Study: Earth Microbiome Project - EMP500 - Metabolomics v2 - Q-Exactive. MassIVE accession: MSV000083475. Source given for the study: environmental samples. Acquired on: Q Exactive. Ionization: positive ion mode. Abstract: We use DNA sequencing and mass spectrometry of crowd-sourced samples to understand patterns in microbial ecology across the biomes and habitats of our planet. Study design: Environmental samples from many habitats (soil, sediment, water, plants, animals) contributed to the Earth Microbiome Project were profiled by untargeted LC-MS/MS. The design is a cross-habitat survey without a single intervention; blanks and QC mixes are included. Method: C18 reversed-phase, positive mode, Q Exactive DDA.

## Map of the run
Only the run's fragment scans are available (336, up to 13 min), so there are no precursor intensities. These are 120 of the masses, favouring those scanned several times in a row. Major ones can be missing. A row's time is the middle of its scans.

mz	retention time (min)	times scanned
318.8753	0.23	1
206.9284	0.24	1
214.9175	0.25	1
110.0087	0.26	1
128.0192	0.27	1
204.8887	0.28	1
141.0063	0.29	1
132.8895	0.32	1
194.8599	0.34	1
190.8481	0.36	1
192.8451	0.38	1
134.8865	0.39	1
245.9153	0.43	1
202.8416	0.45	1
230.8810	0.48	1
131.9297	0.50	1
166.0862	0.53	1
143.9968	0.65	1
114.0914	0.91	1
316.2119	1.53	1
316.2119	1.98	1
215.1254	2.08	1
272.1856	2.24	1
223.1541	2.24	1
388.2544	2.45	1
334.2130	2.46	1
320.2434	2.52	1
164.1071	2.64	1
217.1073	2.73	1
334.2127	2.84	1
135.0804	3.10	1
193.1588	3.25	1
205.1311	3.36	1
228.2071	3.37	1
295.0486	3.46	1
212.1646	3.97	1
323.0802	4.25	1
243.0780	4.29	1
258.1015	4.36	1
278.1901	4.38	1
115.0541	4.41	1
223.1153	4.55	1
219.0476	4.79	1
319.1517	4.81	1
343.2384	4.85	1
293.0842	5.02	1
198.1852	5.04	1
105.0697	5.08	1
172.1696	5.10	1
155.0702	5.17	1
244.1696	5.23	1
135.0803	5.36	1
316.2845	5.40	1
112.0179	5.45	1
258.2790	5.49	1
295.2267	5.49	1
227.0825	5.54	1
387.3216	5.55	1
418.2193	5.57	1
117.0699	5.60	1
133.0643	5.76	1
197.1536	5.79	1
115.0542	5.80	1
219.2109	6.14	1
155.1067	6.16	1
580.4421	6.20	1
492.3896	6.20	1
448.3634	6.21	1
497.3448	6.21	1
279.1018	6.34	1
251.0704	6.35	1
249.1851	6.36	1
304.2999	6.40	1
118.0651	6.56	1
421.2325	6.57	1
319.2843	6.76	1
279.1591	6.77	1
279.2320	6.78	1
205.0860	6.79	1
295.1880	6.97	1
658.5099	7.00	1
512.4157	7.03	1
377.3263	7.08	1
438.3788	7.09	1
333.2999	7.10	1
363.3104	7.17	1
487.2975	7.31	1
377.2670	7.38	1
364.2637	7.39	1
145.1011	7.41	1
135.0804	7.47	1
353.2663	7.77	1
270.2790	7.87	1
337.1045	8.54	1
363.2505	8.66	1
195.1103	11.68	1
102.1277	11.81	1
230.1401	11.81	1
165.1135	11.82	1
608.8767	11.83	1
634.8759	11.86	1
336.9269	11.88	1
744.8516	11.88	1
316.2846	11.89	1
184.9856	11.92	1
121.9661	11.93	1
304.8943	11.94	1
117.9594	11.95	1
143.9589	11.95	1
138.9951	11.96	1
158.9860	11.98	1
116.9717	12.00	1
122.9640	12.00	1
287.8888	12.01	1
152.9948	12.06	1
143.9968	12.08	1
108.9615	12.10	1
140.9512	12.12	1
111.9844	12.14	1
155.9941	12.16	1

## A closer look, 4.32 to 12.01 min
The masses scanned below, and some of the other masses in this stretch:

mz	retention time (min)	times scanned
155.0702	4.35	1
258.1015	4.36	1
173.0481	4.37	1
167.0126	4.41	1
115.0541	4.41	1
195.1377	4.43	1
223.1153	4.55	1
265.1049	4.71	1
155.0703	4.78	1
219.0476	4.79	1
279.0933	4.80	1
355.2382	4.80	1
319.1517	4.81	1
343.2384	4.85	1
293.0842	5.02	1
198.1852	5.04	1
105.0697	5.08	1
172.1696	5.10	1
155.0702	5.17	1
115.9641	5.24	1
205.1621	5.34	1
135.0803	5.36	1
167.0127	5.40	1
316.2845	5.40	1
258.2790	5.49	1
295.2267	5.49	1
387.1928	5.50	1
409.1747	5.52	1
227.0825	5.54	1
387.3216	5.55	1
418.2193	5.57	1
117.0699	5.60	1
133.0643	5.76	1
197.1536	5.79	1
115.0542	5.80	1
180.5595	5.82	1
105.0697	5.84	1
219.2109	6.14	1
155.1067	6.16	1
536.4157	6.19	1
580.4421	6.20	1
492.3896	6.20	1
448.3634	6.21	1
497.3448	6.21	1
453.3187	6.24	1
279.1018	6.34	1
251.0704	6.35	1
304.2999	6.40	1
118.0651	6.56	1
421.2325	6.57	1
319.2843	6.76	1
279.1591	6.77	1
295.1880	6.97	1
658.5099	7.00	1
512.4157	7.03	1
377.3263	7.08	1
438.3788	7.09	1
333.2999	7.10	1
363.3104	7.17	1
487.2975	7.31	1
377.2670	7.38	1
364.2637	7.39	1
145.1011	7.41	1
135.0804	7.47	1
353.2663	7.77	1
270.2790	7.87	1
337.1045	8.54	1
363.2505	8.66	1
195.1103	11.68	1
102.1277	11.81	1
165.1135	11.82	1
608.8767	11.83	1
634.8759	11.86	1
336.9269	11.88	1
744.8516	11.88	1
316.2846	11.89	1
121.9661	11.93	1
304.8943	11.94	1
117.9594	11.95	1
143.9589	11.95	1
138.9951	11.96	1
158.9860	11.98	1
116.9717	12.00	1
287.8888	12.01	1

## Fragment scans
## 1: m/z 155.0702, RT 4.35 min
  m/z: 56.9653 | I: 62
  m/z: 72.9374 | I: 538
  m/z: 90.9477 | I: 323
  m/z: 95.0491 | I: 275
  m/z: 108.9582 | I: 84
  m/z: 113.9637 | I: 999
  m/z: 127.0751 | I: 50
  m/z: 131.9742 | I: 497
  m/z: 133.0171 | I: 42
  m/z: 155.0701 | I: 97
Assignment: The ion is C8H11O3+. Much of the strong signal is not assigned to this ion.

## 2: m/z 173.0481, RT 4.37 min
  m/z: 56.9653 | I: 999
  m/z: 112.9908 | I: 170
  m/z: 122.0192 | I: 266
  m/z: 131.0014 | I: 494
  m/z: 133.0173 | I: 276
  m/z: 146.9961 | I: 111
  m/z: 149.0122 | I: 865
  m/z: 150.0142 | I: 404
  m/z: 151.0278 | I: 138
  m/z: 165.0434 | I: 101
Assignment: Reads as calcium adduct ion (CaC6H13O3+).

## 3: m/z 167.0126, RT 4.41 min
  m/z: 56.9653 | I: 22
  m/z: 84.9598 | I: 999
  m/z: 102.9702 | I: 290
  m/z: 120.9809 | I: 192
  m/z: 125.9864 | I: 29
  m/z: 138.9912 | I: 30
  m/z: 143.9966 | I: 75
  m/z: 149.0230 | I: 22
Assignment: Reads as inorganic or metal-containing ion.

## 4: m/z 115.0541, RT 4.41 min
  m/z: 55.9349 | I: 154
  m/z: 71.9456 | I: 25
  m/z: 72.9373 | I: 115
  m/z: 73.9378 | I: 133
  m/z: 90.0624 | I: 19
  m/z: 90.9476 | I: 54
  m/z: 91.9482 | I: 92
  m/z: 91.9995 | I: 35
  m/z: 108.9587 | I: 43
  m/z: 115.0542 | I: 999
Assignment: Reads as inorganic or metal-containing ion.

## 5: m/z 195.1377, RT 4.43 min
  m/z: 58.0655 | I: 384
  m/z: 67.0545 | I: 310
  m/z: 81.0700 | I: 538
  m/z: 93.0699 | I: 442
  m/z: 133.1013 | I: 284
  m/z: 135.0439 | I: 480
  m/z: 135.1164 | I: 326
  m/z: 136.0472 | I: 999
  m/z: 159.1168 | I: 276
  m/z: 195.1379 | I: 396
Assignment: The ion is C12H19O2+.
Annotated peaks: 195.1379: precursor; 159.1168: C12H15+ (2 H2O lost); 135.1164: C10H15+ (C2H4O2 lost); 133.1013: C10H13+ (C2H6O2 lost); 93.0699: C7H9+; 81.0700: C6H9+; 67.0545: C5H7+

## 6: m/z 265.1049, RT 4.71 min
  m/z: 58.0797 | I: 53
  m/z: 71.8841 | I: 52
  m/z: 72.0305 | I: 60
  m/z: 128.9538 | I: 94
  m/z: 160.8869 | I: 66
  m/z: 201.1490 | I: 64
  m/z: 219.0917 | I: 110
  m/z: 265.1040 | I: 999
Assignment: Best ion formula, uncertain: C12H18NaO5+. A better scan would help confirm this.

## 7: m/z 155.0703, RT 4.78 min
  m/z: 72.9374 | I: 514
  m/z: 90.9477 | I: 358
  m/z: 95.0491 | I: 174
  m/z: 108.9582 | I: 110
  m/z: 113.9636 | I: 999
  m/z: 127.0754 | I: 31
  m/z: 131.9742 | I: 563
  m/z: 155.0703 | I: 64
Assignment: The ion is C8H11O3+. Much of the strong signal is not assigned to this ion.

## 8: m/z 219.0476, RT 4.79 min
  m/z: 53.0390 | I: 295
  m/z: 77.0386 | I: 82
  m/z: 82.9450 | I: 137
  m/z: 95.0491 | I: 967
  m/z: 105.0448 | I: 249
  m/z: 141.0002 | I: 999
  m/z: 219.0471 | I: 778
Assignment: Likely Diphenylsulfone, O=S(=O)(c1ccccc1)c1ccccc1 (C12H10O2S, [M+H]+). Likely class: Benzene and substituted derivatives.
Structure candidates for C12H10O2S [M+H]+, most likely first: Diphenylsulfone, O=S(=O)(c1ccccc1)c1ccccc1, p=90%; none of these, p=10%
Annotated peaks: 219.0471: precursor; 141.0002: C6H5O2S+ from *S(=O)(=O)c1ccccc1; 95.0491: C6H7O+; 77.0386: C6H5+ phenyl; 53.0390: C4H5+

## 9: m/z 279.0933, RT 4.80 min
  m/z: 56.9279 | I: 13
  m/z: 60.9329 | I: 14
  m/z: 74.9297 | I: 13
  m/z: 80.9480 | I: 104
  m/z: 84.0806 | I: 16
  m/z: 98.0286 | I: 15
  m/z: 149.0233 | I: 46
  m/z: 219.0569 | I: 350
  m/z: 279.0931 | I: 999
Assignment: The ion is C18H16OP+.

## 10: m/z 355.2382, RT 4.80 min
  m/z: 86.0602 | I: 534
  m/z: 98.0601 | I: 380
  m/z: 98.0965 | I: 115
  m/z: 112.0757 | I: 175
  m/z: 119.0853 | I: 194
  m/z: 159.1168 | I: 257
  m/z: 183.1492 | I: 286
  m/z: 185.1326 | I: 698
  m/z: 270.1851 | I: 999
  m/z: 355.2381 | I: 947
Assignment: Best ion formula, uncertain: C22H31N2O2+.
Annotated peaks: 355.2381: precursor; 270.1851: C18H24NO+ (C4H7NO lost); 185.1326: C14H17+; 183.1492: C10H19N2O+; 159.1168: C12H15+; 119.0853: C9H11+; 112.0757: C6H10NO+; 98.0965: C6H12N+; 98.0601: C5H8NO+; 86.0602: C4H8NO+

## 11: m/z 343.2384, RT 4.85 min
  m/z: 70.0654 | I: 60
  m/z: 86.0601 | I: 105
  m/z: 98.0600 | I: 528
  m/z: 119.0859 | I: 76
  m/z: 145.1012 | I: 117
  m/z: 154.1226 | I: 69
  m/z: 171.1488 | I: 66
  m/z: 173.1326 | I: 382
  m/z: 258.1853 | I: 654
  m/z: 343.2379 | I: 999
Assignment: Best ion formula, uncertain: C21H31N2O2+. A better scan would help confirm this.
Annotated peaks: 343.2379: precursor; 258.1853: C17H24NO+ (C4H7NO lost); 173.1326: C13H17+; 171.1488: C9H19N2O+; 154.1226: C9H16NO+; 145.1012: C11H13+; 119.0859: C9H11+; 98.0600: C5H8NO+; 86.0601: C4H8NO+; 70.0654: C4H8N+

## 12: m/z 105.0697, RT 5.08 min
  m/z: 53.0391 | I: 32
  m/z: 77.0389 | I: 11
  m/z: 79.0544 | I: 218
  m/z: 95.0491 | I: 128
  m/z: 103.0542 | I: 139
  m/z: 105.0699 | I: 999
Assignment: The ion is C8H9+.

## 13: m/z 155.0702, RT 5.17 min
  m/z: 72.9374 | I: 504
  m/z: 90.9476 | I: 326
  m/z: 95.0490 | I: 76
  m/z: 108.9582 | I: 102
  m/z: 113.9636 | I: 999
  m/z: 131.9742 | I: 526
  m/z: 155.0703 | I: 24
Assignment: The ion is C8H11O3+. Much of the strong signal is not assigned to this ion.

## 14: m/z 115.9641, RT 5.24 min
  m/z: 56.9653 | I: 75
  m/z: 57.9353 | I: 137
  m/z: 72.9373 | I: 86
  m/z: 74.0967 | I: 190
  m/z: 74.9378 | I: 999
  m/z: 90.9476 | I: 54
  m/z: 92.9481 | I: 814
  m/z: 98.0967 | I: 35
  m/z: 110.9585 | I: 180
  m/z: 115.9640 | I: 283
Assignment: Reads as inorganic or metal-containing ion.

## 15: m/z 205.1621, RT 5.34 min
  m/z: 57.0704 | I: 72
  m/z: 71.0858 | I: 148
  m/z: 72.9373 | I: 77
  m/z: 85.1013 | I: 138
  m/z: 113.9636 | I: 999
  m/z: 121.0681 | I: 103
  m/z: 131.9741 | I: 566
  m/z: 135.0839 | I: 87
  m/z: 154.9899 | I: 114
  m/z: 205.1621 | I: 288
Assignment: Best ion formula, uncertain: C11H25OS+. The call may need more than this one scan. Much of the strong signal is not assigned to this ion.

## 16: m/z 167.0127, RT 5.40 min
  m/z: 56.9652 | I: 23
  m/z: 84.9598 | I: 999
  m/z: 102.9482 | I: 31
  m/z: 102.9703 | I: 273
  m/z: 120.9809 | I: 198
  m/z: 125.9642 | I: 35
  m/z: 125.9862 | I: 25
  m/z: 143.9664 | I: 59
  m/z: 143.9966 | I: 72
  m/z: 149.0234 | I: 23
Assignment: Reads as inorganic or metal-containing ion.

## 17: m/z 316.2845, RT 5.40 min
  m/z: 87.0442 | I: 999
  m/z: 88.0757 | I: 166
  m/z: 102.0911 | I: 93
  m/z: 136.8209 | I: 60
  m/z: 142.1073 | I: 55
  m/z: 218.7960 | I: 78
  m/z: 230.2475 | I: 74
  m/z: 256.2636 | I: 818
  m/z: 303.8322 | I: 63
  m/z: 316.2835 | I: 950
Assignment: [M+H]+ of C18H37NO3; a weak lead is 2-[dodecyl(2-hydroxyethyl)amino]ethyl acetate, CCCCCCCCCCCCN(CCO)CCOC(C)=O or something close to it.
Structure candidates for C18H37NO3 [M+H]+, most likely first: 2-[dodecyl(2-hydroxyethyl)amino]ethyl acetate, CCCCCCCCCCCCN(CCO)CCOC(C)=O, p=35%; none of these, p=65%
Annotated peaks: 316.2835: precursor; 256.2636: C16H34NO+ (C2H4O2 lost); 230.2475: C14H32NO+ (C4H6O2 lost); 102.0911: C5H12NO+; 88.0757: C4H10NO+; 87.0442: C4H7O2+

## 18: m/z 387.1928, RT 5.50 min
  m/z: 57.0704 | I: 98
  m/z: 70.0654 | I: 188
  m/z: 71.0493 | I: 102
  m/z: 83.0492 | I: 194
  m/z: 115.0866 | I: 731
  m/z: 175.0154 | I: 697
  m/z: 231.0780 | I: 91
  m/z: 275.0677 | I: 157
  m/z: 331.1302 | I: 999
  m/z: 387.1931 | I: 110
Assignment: Best ion formula, uncertain: C21H27N2O5+. A better scan would help confirm this.
Annotated peaks: 387.1931: precursor; 331.1302: C17H19N2O5+ (C4H8 lost); 115.0866: C5H11N2O+; 83.0492: C5H7O+; 71.0493: C4H7O+; 70.0654: C4H8N+; 57.0704: C4H9+

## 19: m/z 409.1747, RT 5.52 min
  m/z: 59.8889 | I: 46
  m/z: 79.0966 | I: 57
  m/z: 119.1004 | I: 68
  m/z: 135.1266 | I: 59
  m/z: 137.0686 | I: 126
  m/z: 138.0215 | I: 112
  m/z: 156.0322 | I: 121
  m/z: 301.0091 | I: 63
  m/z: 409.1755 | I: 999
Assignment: Best ion formula, uncertain: C21H26N2NaO5+. Another ion of the same compound would help confirm this.
Annotated peaks: 409.1755: precursor; 137.0686: C5H10N2NaO+

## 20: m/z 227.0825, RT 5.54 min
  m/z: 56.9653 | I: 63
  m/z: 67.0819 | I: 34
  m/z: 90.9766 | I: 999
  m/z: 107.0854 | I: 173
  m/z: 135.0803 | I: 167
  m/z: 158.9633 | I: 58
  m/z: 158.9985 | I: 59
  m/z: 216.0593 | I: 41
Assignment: Small ions: 135.0803 C9H11O+, 107.0854 C8H11+. Formula: undetermined. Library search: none.

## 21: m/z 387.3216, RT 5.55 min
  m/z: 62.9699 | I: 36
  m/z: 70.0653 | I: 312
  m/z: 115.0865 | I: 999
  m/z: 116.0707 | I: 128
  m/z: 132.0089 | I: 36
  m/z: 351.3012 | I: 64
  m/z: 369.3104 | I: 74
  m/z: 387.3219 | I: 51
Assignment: [M+H]+ of C21H42N2O4; a weak lead is 3-hydroxyhexadecanoyl ornithine, CCCCCCCCCCCCCC(O)CC(=O)NC(CCCN)C(=O)O or something close to it. Likely class: Carboxylic acids and derivatives.
Annotated peaks: 387.3219: precursor; 369.3104: C21H41N2O3+ (H2O lost); 351.3012: C21H39N2O2+ (2 H2O lost); 116.0707: C5H10NO2+; 115.0865: C5H11N2O+; 70.0653: C4H8N+

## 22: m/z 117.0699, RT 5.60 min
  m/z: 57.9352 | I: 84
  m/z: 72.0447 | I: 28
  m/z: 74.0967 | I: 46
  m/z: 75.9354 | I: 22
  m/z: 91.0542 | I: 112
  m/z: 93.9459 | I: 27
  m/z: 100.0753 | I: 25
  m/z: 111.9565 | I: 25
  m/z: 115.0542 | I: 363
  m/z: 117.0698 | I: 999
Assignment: The ion is C9H9+.

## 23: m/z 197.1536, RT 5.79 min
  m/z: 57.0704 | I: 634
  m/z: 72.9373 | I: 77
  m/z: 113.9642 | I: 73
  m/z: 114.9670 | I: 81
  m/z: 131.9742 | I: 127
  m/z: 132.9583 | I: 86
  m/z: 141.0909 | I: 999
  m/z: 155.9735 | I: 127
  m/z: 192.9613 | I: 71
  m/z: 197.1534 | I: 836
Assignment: The ion is C12H21O2+. A better scan would help confirm this.
Annotated peaks: 197.1534: precursor; 141.0909: C8H13O2+ (C4H8 lost); 57.0704: C4H9+

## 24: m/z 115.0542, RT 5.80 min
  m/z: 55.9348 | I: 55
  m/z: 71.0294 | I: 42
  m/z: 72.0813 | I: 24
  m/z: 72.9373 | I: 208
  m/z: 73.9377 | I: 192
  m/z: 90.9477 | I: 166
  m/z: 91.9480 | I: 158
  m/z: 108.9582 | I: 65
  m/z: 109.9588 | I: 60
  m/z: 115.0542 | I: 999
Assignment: The ion is C9H7+. Another ion of the same compound would help confirm this.

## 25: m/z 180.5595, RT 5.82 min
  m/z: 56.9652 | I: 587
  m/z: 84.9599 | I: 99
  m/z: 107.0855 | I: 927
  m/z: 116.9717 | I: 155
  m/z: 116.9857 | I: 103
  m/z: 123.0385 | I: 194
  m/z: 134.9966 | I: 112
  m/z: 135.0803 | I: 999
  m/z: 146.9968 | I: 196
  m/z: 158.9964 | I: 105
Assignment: Formula: undetermined. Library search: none.

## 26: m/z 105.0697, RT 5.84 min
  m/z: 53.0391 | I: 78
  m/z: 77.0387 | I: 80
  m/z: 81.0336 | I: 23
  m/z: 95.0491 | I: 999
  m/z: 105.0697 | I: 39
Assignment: The ion is C8H9+. Much of the strong signal is not assigned to this ion.

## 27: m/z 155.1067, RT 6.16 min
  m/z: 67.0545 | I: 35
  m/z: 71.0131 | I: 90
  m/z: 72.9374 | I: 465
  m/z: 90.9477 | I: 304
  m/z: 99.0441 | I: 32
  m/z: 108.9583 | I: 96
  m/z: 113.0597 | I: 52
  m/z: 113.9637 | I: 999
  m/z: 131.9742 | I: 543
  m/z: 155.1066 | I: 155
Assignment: Ion C9H15O2+, likely [M+H]+ of C9H14O2; structure open. Much of the strong signal is not assigned to this ion.

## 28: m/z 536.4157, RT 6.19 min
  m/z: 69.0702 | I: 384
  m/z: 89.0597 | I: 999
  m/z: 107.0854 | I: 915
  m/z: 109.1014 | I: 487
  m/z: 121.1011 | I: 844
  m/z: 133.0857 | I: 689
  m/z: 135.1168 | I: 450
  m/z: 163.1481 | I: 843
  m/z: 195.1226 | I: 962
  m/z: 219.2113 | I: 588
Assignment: Ion C28H58NO8+, likely [M+NH4]+ of C28H54O8; structure open.
Annotated peaks: 219.2113: C16H27+; 195.1226: C8H19O5+; 163.1481: C12H19+; 135.1168: C10H15+; 121.1011: C9H13+; 109.1014: C8H13+; 107.0854: C8H11+; 69.0702: C5H9+

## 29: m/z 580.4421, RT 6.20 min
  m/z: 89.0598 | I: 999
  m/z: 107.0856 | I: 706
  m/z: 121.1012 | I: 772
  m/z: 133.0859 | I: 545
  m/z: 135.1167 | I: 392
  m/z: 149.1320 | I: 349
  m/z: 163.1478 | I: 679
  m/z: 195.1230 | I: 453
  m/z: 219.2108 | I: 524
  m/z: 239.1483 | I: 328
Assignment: Ion C30H62NO9+, likely [M+NH4]+ of C30H58O9; structure open.
Annotated peaks: 239.1483: C10H23O6+; 219.2108: C16H27+; 195.1230: C8H19O5+; 163.1478: C12H19+; 149.1320: C11H17+; 135.1167: C10H15+; 133.0859: C6H13O3+; 121.1012: C9H13+; 107.0856: C8H11+; 89.0598: C4H9O2+

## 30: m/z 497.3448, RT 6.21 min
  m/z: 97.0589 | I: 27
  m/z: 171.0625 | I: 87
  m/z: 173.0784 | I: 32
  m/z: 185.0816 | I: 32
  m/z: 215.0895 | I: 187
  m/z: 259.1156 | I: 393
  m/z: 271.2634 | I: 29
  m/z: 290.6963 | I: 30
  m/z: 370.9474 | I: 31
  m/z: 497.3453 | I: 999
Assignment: Best ion formula, uncertain: C26H50NaO7+.
Annotated peaks: 497.3453: precursor; 271.2634: C17H35O2+; 259.1156: C10H20NaO6+; 215.0895: C8H16NaO5+; 185.0816: C9H13O4+; 173.0784: C6H14NaO4+; 171.0625: C6H12NaO4+

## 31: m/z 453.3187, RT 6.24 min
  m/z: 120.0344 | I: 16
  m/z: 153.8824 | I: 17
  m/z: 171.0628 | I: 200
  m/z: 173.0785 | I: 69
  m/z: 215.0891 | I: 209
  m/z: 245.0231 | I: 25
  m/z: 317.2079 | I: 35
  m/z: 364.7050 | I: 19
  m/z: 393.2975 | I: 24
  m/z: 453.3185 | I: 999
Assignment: Best ion formula, uncertain: C24H46NaO6+.
Annotated peaks: 453.3185: precursor; 393.2975: C22H42NaO4+ (C2H4O2 lost); 215.0891: C8H16NaO5+; 173.0785: C6H14NaO4+; 171.0628: C6H12NaO4+

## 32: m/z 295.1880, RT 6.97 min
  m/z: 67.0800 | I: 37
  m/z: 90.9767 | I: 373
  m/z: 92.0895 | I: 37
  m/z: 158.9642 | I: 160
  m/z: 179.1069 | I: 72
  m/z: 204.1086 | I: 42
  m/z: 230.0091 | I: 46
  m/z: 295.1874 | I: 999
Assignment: The ion is C15H28NaO4+. Another ion of the same compound would help confirm this.

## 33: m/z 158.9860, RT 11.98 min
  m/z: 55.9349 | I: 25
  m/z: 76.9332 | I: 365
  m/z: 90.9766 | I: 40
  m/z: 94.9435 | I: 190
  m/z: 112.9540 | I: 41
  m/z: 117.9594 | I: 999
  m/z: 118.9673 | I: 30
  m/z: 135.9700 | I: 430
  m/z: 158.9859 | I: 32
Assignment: Reads as inorganic or metal-containing ion.

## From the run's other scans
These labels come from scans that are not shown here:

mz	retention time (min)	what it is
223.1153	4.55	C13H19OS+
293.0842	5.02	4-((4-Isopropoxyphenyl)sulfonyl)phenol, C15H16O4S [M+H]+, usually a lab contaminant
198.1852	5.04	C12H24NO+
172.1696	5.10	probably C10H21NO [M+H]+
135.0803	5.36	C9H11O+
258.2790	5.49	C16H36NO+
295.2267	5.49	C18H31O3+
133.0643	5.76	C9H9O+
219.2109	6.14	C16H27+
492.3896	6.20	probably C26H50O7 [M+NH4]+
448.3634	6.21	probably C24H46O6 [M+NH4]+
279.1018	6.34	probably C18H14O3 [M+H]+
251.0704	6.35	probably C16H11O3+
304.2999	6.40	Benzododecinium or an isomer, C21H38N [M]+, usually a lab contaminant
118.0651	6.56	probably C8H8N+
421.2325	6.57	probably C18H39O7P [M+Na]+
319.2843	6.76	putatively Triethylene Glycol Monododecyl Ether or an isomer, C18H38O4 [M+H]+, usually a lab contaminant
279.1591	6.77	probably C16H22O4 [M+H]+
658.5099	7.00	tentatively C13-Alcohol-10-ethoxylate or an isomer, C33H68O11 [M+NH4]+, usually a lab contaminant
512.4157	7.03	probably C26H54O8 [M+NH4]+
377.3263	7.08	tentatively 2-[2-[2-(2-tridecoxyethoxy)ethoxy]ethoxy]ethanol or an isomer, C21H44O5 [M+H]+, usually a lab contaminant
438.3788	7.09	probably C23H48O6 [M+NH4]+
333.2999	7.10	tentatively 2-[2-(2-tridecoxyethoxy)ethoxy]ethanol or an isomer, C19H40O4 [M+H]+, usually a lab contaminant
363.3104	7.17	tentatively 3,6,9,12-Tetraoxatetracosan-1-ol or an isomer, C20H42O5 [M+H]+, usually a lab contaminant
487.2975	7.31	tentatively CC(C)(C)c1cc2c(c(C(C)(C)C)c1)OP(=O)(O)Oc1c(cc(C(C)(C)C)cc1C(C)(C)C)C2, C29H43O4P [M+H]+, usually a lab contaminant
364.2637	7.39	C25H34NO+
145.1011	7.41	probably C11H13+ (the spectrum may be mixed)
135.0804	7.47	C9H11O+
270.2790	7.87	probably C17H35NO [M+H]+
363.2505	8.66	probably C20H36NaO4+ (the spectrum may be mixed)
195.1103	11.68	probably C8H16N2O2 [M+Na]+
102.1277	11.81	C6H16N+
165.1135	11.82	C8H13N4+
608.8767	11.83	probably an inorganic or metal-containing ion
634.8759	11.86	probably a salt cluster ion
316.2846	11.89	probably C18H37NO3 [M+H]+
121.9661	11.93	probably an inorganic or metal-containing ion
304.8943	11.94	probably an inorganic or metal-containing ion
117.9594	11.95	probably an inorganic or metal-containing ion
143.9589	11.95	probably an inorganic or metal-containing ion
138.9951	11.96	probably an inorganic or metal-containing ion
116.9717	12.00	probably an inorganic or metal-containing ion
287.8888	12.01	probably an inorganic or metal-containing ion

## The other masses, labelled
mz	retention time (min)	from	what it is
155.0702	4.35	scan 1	probably C8H11O3+ (the spectrum may be mixed)
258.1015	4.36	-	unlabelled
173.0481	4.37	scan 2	probably a calcium adduct ion
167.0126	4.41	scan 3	probably an inorganic or metal-containing ion
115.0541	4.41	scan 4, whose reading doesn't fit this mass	unlabelled
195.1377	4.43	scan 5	C12H19O2+
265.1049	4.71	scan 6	tentatively C12H18NaO5+
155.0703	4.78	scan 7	probably C8H11O3+ (the spectrum may be mixed)
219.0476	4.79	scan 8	likely Diphenylsulfone, C12H10O2S [M+H]+, usually a lab contaminant
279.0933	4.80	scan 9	probably C18H16OP+
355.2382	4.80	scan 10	tentatively C22H31N2O2+
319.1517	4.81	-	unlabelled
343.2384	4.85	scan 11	tentatively C21H31N2O2+
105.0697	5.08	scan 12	probably C8H9+
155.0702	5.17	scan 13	probably C8H11O3+ (the spectrum may be mixed)
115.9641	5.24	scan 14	probably an inorganic or metal-containing ion
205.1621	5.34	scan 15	tentatively C11H25OS+ (the spectrum may be mixed)
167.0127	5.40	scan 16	probably an inorganic or metal-containing ion
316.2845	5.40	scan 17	tentatively 2-[dodecyl(2-hydroxyethyl)amino]ethyl acetate or an isomer, C18H37NO3 [M+H]+, usually a lab contaminant
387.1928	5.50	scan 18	tentatively C21H27N2O5+
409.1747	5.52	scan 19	tentatively C21H26N2NaO5+
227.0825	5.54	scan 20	unlabelled
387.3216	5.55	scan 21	tentatively 3-hydroxyhexadecanoyl ornithine or an isomer, C21H42N2O4 [M+H]+
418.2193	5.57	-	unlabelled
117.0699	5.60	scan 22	probably C9H9+
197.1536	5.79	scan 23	probably C12H21O2+
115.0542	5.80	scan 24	probably C9H7+
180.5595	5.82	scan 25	unlabelled
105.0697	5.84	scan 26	probably C8H9+ (the spectrum may be mixed)
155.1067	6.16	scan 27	probably C9H14O2 [M+H]+ (the spectrum may be mixed)
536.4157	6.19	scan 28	probably C28H54O8 [M+NH4]+
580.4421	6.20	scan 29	probably C30H58O9 [M+NH4]+
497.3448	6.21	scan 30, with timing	probably [M+Na]+ of the molecule that gives 492.3896 (C26H50O7)
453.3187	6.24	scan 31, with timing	probably [M+Na]+ of the molecule that gives 448.3634 (C24H46O6)
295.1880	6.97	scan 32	probably C15H28NaO4+
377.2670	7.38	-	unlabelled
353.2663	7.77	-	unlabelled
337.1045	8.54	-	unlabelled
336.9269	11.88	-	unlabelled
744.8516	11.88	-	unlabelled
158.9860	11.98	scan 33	probably an inorganic or metal-containing ion

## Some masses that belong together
- At 6.20 min, 2 masses probably come from one molecule, C26H50O7: 492.3896 [M+NH4]+ and 497.3448 [M+Na]+.
- At 6.21 min, 2 masses probably come from one molecule, C24H46O6: 448.3634 [M+NH4]+ and 453.3187 [M+Na]+.